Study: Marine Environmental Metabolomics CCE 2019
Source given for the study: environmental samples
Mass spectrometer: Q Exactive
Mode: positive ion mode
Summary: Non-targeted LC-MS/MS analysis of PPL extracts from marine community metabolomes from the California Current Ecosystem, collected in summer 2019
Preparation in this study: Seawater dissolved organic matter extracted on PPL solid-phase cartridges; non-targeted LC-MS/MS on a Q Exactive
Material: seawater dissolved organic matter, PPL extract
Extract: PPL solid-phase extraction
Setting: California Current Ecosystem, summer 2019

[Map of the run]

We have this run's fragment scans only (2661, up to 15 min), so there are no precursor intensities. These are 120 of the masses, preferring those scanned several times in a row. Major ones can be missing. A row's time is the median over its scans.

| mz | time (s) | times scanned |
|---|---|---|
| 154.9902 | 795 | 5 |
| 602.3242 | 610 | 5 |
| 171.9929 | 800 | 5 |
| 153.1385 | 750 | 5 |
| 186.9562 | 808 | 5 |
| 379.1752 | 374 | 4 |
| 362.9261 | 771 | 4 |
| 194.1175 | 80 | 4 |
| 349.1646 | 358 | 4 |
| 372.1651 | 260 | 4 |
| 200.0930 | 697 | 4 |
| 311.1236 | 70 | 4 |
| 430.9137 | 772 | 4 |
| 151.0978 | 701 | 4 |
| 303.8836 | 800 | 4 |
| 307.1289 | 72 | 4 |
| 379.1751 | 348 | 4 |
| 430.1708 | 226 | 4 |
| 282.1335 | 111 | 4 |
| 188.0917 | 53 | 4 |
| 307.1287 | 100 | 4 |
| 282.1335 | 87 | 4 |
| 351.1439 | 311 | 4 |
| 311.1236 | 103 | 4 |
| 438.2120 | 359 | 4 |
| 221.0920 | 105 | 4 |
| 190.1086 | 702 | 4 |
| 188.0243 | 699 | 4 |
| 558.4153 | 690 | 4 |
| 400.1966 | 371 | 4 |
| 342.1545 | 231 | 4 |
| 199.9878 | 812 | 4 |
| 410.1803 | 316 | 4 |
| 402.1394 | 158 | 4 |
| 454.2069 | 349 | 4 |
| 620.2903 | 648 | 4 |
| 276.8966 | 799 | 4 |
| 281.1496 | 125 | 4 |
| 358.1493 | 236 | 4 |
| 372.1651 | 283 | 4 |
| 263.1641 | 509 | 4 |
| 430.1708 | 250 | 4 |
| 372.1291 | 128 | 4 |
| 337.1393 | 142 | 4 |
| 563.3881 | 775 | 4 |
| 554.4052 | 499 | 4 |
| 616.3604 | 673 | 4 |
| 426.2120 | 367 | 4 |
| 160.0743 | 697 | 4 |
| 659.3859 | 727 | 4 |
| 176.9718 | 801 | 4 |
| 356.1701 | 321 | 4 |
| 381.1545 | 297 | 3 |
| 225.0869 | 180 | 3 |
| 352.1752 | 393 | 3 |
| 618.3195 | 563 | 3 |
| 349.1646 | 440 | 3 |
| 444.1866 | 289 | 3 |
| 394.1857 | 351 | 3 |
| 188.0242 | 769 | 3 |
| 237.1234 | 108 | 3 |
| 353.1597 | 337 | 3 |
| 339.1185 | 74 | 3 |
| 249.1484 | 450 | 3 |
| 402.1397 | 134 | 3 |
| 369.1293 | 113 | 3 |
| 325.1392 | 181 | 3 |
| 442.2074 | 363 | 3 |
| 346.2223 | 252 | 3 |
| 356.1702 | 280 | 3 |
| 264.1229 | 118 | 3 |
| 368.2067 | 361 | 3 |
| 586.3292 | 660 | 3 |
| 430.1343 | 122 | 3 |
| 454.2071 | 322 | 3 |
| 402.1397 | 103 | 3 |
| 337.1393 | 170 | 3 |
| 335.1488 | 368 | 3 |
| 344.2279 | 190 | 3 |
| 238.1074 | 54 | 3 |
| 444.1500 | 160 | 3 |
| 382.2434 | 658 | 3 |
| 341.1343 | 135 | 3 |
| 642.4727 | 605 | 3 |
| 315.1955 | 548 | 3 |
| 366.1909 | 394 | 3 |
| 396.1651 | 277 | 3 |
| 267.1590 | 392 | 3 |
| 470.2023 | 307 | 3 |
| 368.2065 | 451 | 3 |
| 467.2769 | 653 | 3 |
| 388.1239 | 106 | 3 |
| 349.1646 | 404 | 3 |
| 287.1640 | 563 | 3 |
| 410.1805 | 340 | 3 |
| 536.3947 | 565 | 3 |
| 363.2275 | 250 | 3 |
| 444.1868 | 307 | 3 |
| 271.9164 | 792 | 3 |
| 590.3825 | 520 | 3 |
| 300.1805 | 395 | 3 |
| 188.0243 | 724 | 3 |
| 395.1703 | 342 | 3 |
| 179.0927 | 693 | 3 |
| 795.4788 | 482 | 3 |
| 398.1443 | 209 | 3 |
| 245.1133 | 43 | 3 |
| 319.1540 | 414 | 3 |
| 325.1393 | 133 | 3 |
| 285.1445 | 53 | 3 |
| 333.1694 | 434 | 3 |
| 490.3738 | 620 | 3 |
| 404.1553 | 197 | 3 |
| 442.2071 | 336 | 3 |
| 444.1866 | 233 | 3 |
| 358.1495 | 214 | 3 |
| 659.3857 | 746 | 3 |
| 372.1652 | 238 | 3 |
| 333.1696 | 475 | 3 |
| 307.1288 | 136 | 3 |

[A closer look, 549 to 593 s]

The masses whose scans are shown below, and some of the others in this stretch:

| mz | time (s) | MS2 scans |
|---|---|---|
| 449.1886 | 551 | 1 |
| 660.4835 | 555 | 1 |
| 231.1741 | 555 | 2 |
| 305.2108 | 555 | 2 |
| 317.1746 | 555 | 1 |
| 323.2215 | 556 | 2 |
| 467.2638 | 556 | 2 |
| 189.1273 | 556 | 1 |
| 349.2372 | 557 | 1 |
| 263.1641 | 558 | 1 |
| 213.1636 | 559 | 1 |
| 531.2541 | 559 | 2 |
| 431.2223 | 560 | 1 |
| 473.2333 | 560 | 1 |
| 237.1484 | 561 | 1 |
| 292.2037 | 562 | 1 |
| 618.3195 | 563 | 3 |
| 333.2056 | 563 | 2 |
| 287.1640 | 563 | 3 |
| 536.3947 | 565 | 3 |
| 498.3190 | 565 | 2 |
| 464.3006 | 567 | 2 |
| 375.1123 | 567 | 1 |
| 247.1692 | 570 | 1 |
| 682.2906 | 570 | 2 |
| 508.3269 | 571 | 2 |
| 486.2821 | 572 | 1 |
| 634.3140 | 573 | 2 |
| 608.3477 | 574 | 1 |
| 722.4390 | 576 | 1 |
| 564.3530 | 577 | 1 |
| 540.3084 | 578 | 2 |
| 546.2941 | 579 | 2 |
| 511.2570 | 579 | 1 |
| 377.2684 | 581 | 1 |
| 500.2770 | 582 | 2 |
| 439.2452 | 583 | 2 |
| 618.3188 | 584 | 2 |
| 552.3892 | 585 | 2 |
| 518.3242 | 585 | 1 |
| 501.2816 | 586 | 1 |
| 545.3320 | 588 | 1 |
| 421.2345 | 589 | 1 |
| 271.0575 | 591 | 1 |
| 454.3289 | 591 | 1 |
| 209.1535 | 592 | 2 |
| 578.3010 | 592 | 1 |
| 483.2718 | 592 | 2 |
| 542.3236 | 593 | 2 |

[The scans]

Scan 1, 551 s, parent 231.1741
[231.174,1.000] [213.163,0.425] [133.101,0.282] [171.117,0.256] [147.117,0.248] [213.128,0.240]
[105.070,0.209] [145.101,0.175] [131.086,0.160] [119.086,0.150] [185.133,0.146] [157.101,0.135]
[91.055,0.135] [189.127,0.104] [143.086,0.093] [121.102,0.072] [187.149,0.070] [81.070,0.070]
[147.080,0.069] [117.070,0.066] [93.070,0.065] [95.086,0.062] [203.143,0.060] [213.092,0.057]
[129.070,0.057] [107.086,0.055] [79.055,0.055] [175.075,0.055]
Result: The ion is C16H23O+. (p = 1.00).
Assigned peaks:
  79.055 C6H7+
  81.070 C6H9+
  91.055 C7H7+
  93.070 C7H9+
  95.086 C7H11+
  105.070 C8H9+
  107.086 C8H11+
  117.070 C9H9+
  119.086 C9H11+
  129.070 C10H9+
  131.086 C10H11+
  143.086 C11H11+ loss of C5H12O
  147.080 C10H11O+ loss of C6H12
  147.117 C11H15+ loss of C5H8O
  157.101 C12H13+ loss of C4H10O
  171.117 C13H15+ loss of C3H8O
  185.133 C14H17+ loss of C2H6O
  187.149 C14H19+ loss of C2H4O
  189.127 C13H17O+ loss of C3H6
  203.143 C14H19O+ loss of C2H4
  213.163 C16H21+ loss of H2O
  231.174 precursor

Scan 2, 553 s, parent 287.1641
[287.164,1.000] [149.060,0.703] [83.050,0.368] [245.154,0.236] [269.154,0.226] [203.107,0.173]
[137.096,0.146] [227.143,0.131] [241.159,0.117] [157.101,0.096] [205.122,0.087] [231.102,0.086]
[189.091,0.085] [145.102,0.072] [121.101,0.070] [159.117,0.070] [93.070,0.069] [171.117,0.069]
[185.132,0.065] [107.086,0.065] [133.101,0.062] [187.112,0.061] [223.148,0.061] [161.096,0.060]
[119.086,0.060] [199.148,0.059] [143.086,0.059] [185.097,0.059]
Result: The ion is C18H23O3+. (p = 1.00).
Assigned peaks:
  83.050 C5H7O+
  93.070 C7H9+
  107.086 C8H11+
  119.086 C9H11+
  137.096 C9H13O+
  143.086 C11H11+
  149.060 C9H9O2+
  157.101 C12H13+
  159.117 C12H15+
  161.096 C11H13O+
  171.117 C13H15+
  185.097 C13H13O+
  185.132 C14H17+
  187.112 C13H15O+
  189.091 C12H13O2+ loss of C6H10O
  199.148 C15H19+ loss of C3H4O3
  203.107 C13H15O2+ loss of C5H8O
  205.122 C13H17O2+ loss of C5H6O
  223.148 C17H19+ loss of CH2O2 + H2O
  227.143 C16H19O+ loss of C2H4O2
  231.102 C14H15O3+ loss of C4H8
  241.159 C17H21O+ loss of CH2O2
  245.154 C16H21O2+ loss of C2H2O
  269.154 C18H21O2+ loss of H2O
  287.164 precursor

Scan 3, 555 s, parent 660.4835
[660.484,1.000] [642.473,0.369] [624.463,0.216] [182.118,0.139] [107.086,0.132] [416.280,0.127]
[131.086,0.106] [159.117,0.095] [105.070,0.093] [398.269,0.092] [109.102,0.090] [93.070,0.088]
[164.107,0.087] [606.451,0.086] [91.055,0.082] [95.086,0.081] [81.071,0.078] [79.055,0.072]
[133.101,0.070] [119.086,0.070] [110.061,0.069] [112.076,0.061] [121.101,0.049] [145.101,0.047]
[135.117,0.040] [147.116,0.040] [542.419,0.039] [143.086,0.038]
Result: Ion formula probably C39H66NO7+. (p = 0.65).
Assigned peaks:
  79.055 C6H7+
  81.071 C6H9+
  91.055 C7H7+
  93.070 C7H9+
  95.086 C7H11+
  105.070 C8H9+
  107.086 C8H11+
  109.102 C8H13+
  110.061 C6H8NO+
  112.076 C6H10NO+
  119.086 C9H11+
  131.086 C10H11+
  135.117 C10H15+
  143.086 C11H11+
  147.116 C11H15+
  159.117 C12H15+
  164.107 C10H14NO+
  182.118 C10H16NO2+
  398.269 C25H36NO3+
  416.280 C25H38NO4+
  606.451 C36H62O7+•
  624.463 C39H62NO5+ loss of 2 H2O
  642.473 C39H64NO6+ loss of H2O
  660.484 precursor

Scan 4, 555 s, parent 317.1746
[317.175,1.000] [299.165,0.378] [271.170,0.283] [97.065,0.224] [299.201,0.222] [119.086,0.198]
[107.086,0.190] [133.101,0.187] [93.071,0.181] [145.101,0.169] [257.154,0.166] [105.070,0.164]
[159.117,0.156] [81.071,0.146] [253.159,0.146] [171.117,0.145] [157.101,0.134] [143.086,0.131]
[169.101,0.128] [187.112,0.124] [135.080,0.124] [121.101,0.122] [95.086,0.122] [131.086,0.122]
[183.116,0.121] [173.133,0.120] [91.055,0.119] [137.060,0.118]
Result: The ion is C19H25O4+. (p = 0.99).
Assigned peaks:
  81.071 C6H9+
  91.055 C7H7+
  93.071 C7H9+
  95.086 C7H11+
  97.065 C6H9O+
  105.070 C8H9+
  107.086 C8H11+
  119.086 C9H11+
  131.086 C10H11+
  135.080 C9H11O+
  137.060 C8H9O2+
  143.086 C11H11+
  157.101 C12H13+
  159.117 C12H15+
  169.101 C13H13+
  171.117 C13H15+
  173.133 C13H17+
  183.116 C14H15+
  187.112 C13H15O+
  253.159 C18H21O+ loss of CH2O2 + H2O
  257.154 C17H21O2+ loss of C2H4O2
  271.170 C18H23O2+ loss of CH2O2
  299.165 C19H23O3+ loss of H2O
  317.175 precursor

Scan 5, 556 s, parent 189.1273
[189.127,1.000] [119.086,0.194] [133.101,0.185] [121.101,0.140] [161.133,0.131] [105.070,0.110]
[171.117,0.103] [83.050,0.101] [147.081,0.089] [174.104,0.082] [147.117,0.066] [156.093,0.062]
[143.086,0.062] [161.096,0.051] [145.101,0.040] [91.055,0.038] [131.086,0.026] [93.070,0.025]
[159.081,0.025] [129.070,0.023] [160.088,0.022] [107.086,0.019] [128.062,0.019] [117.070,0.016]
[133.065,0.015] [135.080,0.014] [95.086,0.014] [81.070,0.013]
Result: The ion is C13H17O+. (p = 1.00).
Assigned peaks:
  81.070 C6H9+
  83.050 C5H7O+
  91.055 C7H7+ loss of C6H10O
  93.070 C7H9+ loss of C6H8O
  95.086 C7H11+ loss of C6H6O
  105.070 C8H9+ loss of C5H8O
  107.086 C8H11+ loss of C5H6O
  117.070 C9H9+ loss of C4H8O
  119.086 C9H11+ loss of C4H6O
  129.070 C10H9+ loss of C3H8O
  131.086 C10H11+ loss of C3H6O
  133.065 C9H9O+ loss of C4H8
  135.080 C9H11O+ loss of C4H6
  143.086 C11H11+ loss of C2H6O
  147.081 C10H11O+ loss of C3H6
  147.117 C11H15+ loss of C2H2O
  156.093 C12H12+•
  159.081 C11H11O+ loss of C2H6
  160.088 C11H12O+•
  161.096 C11H13O+ loss of C2H4
  161.133 C12H17+ loss of CO
  171.117 C13H15+ loss of H2O
  174.104 C12H14O+•
  189.127 precursor

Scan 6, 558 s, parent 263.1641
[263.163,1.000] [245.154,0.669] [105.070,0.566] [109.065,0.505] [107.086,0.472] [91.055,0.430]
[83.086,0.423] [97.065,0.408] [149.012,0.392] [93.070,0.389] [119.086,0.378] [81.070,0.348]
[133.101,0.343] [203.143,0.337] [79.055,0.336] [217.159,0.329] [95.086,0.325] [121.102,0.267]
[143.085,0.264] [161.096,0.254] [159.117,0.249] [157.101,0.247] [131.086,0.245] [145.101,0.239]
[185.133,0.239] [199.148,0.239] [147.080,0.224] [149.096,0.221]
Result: The ion is C16H23O3+. (p = 1.00).
Assigned peaks:
  79.055 C6H7+
  81.070 C6H9+
  83.086 C6H11+
  91.055 C7H7+
  93.070 C7H9+
  95.086 C7H11+
  97.065 C6H9O+
  105.070 C8H9+
  107.086 C8H11+
  109.065 C7H9O+
  119.086 C9H11+
  131.086 C10H11+
  143.085 C11H11+
  147.080 C10H11O+
  149.096 C10H13O+
  157.101 C12H13+
  159.117 C12H15+
  161.096 C11H13O+
  185.133 C14H17+ loss of C2H6O3
  199.148 C15H19+ loss of CH2O2 + H2O
  203.143 C14H19O+ loss of C2H4O2
  217.159 C15H21O+ loss of CH2O2
  245.154 C16H21O2+ loss of H2O
  263.163 precursor

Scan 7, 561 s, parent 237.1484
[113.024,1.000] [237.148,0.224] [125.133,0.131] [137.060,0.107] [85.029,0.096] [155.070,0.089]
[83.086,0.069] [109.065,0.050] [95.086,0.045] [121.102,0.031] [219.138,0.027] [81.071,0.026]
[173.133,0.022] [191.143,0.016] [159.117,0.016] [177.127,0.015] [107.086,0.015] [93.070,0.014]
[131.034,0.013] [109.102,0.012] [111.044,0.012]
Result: The ion is C14H21O3+. (p = 1.00).
Assigned peaks:
  83.086 C6H11+
  85.029 C4H5O2+
  95.086 C7H11+
  109.065 C7H9O+
  113.024 C5H5O3+
  125.133 C9H17+
  137.060 C8H9O2+
  155.070 C8H11O3+ loss of C6H10
  237.148 precursor

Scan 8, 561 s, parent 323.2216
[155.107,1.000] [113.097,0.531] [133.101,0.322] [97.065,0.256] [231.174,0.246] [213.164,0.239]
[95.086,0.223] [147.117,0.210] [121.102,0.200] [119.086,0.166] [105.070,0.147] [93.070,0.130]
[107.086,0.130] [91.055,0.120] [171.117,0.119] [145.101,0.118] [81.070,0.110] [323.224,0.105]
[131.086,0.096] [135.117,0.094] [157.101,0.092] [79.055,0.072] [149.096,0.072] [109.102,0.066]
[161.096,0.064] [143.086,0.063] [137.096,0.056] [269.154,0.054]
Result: Ion formula probably C19H31O4+. (p = 0.80).
Assigned peaks:
  79.055 C6H7+
  81.070 C6H9+
  91.055 C7H7+
  93.070 C7H9+
  95.086 C7H11+
  97.065 C6H9O+
  105.070 C8H9+
  107.086 C8H11+
  109.102 C8H13+
  113.097 C7H13O+
  119.086 C9H11+
  131.086 C10H11+
  135.117 C10H15+
  137.096 C9H13O+
  143.086 C11H11+
  147.117 C11H15+
  149.096 C10H13O+
  155.107 C9H15O2+
  157.101 C12H13+
  161.096 C11H13O+
  171.117 C13H15+
  213.164 C16H21+
  231.174 C16H23O+ loss of C3H8O3
  323.224 precursor

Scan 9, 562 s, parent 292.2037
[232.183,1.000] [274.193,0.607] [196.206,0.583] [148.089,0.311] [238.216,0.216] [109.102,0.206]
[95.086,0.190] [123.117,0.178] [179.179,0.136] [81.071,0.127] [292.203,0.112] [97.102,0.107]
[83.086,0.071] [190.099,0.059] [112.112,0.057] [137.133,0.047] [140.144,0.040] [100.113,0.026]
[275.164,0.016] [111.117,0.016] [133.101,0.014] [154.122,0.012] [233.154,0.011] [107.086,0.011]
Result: Ion formula probably C14H31NO3P+. The call may need more than this one scan. (p = 0.70).
Assigned peaks:
  81.071 C6H9+
  83.086 C6H11+
  95.086 C7H11+
  97.102 C7H13+
  109.102 C8H13+
  112.112 C7H14N+
  123.117 C9H15+
  137.133 C10H17+
  140.144 C9H18N+
  179.179 C13H23+
  196.206 C13H26N+ loss of CH5O3P
  292.203 precursor
Chance of each structure for C14H30NO3P [M+H]+:
  N-[bis[(2-methylpropan-2-yl)oxy]phosphoryl]cyclohexanamine, CC(C)(C)OP(=O)(NC1CCCCC1)OC(C)(C)C: 6%
  N-dibutoxyphosphorylcyclohexanamine, CCCCOP(=O)(NC1CCCCC1)OCCCC: 5%
  not listed: 89%

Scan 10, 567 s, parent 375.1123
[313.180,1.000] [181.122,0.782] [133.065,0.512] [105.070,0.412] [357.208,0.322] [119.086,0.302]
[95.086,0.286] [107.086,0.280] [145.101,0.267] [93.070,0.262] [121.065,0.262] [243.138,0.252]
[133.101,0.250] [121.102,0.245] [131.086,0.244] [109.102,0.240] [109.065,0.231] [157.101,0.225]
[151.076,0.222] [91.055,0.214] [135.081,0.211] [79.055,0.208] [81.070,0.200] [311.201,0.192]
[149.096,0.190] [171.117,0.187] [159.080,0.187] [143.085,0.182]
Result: Small ions: 135.081 C9H11O+, 133.065 C9H9O+, 131.086 C10H11+, 121.065 C8H9O+, 119.086 C9H11+, 109.102 C8H13+, 109.065 C7H9O+, 107.086 C8H11+, 105.070 C8H9+, 95.086 C7H11+, 93.070 C7H9+, 91.055 C7H7+, 81.070 C6H9+, 79.055 C6H7+.

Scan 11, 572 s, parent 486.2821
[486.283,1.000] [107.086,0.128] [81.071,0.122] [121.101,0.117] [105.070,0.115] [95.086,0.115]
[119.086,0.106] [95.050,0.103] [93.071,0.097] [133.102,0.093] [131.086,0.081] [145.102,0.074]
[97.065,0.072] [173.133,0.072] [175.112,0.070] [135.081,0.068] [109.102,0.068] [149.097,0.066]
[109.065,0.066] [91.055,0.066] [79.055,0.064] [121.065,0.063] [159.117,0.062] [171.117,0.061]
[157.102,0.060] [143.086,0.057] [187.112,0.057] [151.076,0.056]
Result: The ion is C26H41NNaO6+. Another ion of the same compound would help confirm this. (p = 0.98).
Assigned peaks:
  79.055 C6H7+
  81.071 C6H9+
  91.055 C7H7+
  93.071 C7H9+
  95.050 C6H7O+
  95.086 C7H11+
  97.065 C6H9O+
  105.070 C8H9+
  107.086 C8H11+
  109.065 C7H9O+
  109.102 C8H13+
  119.086 C9H11+
  121.065 C8H9O+
  131.086 C10H11+
  135.081 C9H11O+
  143.086 C11H11+
  149.097 C10H13O+
  151.076 C9H11O2+
  157.102 C12H13+
  159.117 C12H15+
  171.117 C13H15+
  173.133 C13H17+
  175.112 C12H15O+
  187.112 C13H15O+
  486.283 precursor

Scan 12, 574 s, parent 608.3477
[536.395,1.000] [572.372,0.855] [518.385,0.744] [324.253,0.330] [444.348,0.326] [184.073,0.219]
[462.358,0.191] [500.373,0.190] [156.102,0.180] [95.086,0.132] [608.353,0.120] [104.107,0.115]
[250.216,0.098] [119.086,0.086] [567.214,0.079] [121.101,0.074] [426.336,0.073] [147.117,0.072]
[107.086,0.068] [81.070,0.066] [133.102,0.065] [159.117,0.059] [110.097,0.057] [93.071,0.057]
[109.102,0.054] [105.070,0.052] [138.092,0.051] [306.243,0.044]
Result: Neutral losses: HCl to 572.372. Small ions: 159.117 C12H15+, 156.102 C8H14NO2+, 147.117 C11H15+, 138.092 C8H12NO+, 119.086 C9H11+, 110.097 C7H12N+, 109.102 C8H13+, 107.086 C8H11+, 105.070 C8H9+, 104.107 C5H14NO+, 95.086 C7H11+, 93.071 C7H9+, 81.070 C6H9+.

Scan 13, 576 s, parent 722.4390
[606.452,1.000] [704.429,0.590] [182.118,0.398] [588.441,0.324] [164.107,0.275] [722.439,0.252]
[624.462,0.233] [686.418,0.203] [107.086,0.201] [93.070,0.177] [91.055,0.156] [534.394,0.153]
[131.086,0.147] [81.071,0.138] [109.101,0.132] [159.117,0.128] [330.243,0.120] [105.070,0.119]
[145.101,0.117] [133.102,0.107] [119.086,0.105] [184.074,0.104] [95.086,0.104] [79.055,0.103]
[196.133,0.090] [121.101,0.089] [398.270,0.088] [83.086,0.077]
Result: C39H65NO9P+ fits the precursor's mass; [M+H]+ of C39H64NO9P. Structure not assigned.
Assigned peaks:
  79.055 C6H7+
  81.071 C6H9+
  83.086 C6H11+
  91.055 C7H7+
  93.070 C7H9+
  95.086 C7H11+
  105.070 C8H9+
  107.086 C8H11+
  109.101 C8H13+
  119.086 C9H11+
  131.086 C10H11+
  159.117 C12H15+
  164.107 C10H14NO+
  182.118 C10H16NO2+
  184.074 C5H15NO4P+
  196.133 C11H18NO2+
  330.243 C21H32NO2+
  398.270 C25H36NO3+
  534.394 C28H57NO6P+
  686.418 C39H61NO7P+ loss of 2 H2O
  704.429 C39H63NO8P+ loss of H2O
  722.439 precursor

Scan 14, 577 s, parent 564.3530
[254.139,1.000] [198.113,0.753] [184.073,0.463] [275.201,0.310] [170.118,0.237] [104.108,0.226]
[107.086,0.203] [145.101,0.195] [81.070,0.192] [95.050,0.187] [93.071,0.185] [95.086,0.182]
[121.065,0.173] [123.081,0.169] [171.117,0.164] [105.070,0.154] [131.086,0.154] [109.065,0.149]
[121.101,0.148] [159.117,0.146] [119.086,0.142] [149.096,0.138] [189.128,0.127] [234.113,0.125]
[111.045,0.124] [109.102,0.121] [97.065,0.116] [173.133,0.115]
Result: Precursor ion composition C31H50NO8+; no structure assigned.
Assigned peaks:
  81.070 C6H9+
  93.071 C7H9+
  95.050 C6H7O+
  95.086 C7H11+
  97.065 C6H9O+
  104.108 C5H14NO+
  105.070 C8H9+
  107.086 C8H11+
  109.065 C7H9O+
  109.102 C8H13+
  111.045 C6H7O2+
  119.086 C9H11+
  121.065 C8H9O+
  123.081 C8H11O+
  131.086 C10H11+
  149.096 C10H13O+
  159.117 C12H15+
  170.118 C9H16NO2+
  171.117 C13H15+
  173.133 C13H17+
  189.128 C13H17O+
  198.113 C10H16NO3+
  234.113 C13H16NO3+
  254.139 C13H20NO4+
  275.201 C18H27O2+

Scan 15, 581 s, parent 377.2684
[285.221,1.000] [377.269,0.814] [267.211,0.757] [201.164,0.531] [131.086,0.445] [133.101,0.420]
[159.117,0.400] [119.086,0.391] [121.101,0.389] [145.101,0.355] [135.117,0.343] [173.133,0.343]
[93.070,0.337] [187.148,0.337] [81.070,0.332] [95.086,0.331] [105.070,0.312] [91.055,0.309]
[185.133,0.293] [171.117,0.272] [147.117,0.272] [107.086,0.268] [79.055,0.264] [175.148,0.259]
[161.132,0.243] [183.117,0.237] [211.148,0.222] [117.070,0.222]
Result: Likely the lipid MG 20:5 (C23H36O4, [M+H]+). (p = 0.81).
Assigned peaks:
  79.055 C6H7+
  81.070 C6H9+
  91.055 C7H7+
  93.070 C7H9+
  95.086 C7H11+
  105.070 C8H9+
  107.086 C8H11+
  117.070 C9H9+
  119.086 C9H11+
  131.086 C10H11+
  135.117 C10H15+
  147.117 C11H15+
  159.117 C12H15+
  161.132 C12H17+
  171.117 C13H15+
  173.133 C13H17+
  175.148 C13H19+
  183.117 C14H15+
  185.133 C14H17+
  187.148 C14H19+
  201.164 C15H21+
  267.211 C20H27+
  285.221 C20H29O+ loss of C3H8O3
  377.269 precursor

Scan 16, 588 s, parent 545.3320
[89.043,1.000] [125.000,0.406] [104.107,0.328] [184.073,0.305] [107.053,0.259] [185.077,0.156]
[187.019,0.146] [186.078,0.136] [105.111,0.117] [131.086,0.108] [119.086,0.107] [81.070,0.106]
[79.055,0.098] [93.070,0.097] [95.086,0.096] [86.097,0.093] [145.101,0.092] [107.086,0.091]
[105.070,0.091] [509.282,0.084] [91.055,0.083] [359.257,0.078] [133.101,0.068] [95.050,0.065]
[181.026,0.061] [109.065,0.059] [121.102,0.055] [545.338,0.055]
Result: Small ions: 131.086 C10H11+, 119.086 C9H11+, 109.065 C7H9O+, 107.086 C8H11+, 105.070 C8H9+, 104.107 C5H14NO+, 95.086 C7H11+, 95.050 C6H7O+, 93.070 C7H9+, 91.055 C7H7+, 86.097 C5H12N+, 81.070 C6H9+, 79.055 C6H7+.

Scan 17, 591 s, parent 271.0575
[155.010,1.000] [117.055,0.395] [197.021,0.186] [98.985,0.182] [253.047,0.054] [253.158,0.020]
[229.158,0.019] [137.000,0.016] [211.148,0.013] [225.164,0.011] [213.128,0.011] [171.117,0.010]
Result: Formula candidates: C13H12NaO5+, score 0.37. Small ions: 117.055 C5H9O3+.

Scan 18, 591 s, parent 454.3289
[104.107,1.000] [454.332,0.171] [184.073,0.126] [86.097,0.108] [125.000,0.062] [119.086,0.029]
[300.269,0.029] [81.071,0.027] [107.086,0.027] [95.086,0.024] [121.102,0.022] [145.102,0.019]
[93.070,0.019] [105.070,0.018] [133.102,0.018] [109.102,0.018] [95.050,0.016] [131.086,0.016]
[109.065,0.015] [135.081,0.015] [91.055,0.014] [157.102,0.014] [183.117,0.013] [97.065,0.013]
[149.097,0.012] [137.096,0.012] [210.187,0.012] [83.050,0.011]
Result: Likely the lipid LPC O-14:0 (C22H48NO6P, [M+H]+). (p = 0.73).
Assigned peaks:
  86.097 C5H12N+
  104.107 C5H14NO+
  125.000 C2H6O4P+
  184.073 C5H15NO4P+
  454.332 precursor

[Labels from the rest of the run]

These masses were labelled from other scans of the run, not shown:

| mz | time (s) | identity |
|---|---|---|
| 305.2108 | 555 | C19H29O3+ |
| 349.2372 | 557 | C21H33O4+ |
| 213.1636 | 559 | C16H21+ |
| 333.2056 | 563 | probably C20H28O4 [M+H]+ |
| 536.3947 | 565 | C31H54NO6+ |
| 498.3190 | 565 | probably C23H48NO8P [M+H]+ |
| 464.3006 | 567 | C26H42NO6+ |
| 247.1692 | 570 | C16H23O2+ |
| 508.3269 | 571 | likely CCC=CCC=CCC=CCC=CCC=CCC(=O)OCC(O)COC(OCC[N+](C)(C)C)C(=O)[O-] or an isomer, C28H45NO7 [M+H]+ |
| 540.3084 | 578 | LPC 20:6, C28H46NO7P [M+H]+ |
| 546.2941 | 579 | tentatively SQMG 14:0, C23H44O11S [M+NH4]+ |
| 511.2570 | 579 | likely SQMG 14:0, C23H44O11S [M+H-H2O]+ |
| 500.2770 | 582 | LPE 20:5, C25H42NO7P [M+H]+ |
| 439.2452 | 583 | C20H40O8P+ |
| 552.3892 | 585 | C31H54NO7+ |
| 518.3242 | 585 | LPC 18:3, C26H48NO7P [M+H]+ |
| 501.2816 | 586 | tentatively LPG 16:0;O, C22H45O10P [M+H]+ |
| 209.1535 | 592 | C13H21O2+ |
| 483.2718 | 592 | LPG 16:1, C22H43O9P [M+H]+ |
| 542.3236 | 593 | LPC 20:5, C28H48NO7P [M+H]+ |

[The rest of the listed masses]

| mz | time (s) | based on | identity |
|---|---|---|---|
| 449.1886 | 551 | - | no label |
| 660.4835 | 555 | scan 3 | tentatively C39H66NO7+ |
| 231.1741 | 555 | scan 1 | C16H23O+ |
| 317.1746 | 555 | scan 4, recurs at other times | C19H25O4+ (perhaps background, or a peak's tail) |
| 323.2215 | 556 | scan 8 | tentatively C19H31O4+ |
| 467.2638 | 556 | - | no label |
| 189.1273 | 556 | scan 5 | C13H17O+ |
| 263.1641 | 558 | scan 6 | C16H23O3+ |
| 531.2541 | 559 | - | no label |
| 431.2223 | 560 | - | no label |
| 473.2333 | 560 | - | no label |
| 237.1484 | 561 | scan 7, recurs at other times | C14H21O3+ (perhaps background, or a peak's tail) |
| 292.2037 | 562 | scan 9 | tentatively C14H31NO3P+ |
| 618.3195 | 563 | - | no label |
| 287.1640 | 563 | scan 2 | C18H23O3+ |
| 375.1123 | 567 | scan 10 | no label |
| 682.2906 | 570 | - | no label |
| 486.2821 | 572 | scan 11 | probably C26H41NNaO6+ |
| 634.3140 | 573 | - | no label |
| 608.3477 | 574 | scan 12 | no label |
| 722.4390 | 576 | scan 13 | probably C39H64NO9P [M+H]+ |
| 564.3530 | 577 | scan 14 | C31H50NO8+ |
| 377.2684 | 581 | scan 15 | likely MG 20:5, C23H36O4 [M+H]+ |
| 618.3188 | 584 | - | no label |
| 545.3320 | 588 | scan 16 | no label |
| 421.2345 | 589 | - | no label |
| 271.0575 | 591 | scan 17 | no label |
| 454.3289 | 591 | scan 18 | likely LPC O-14:0, C22H48NO6P [M+H]+ |
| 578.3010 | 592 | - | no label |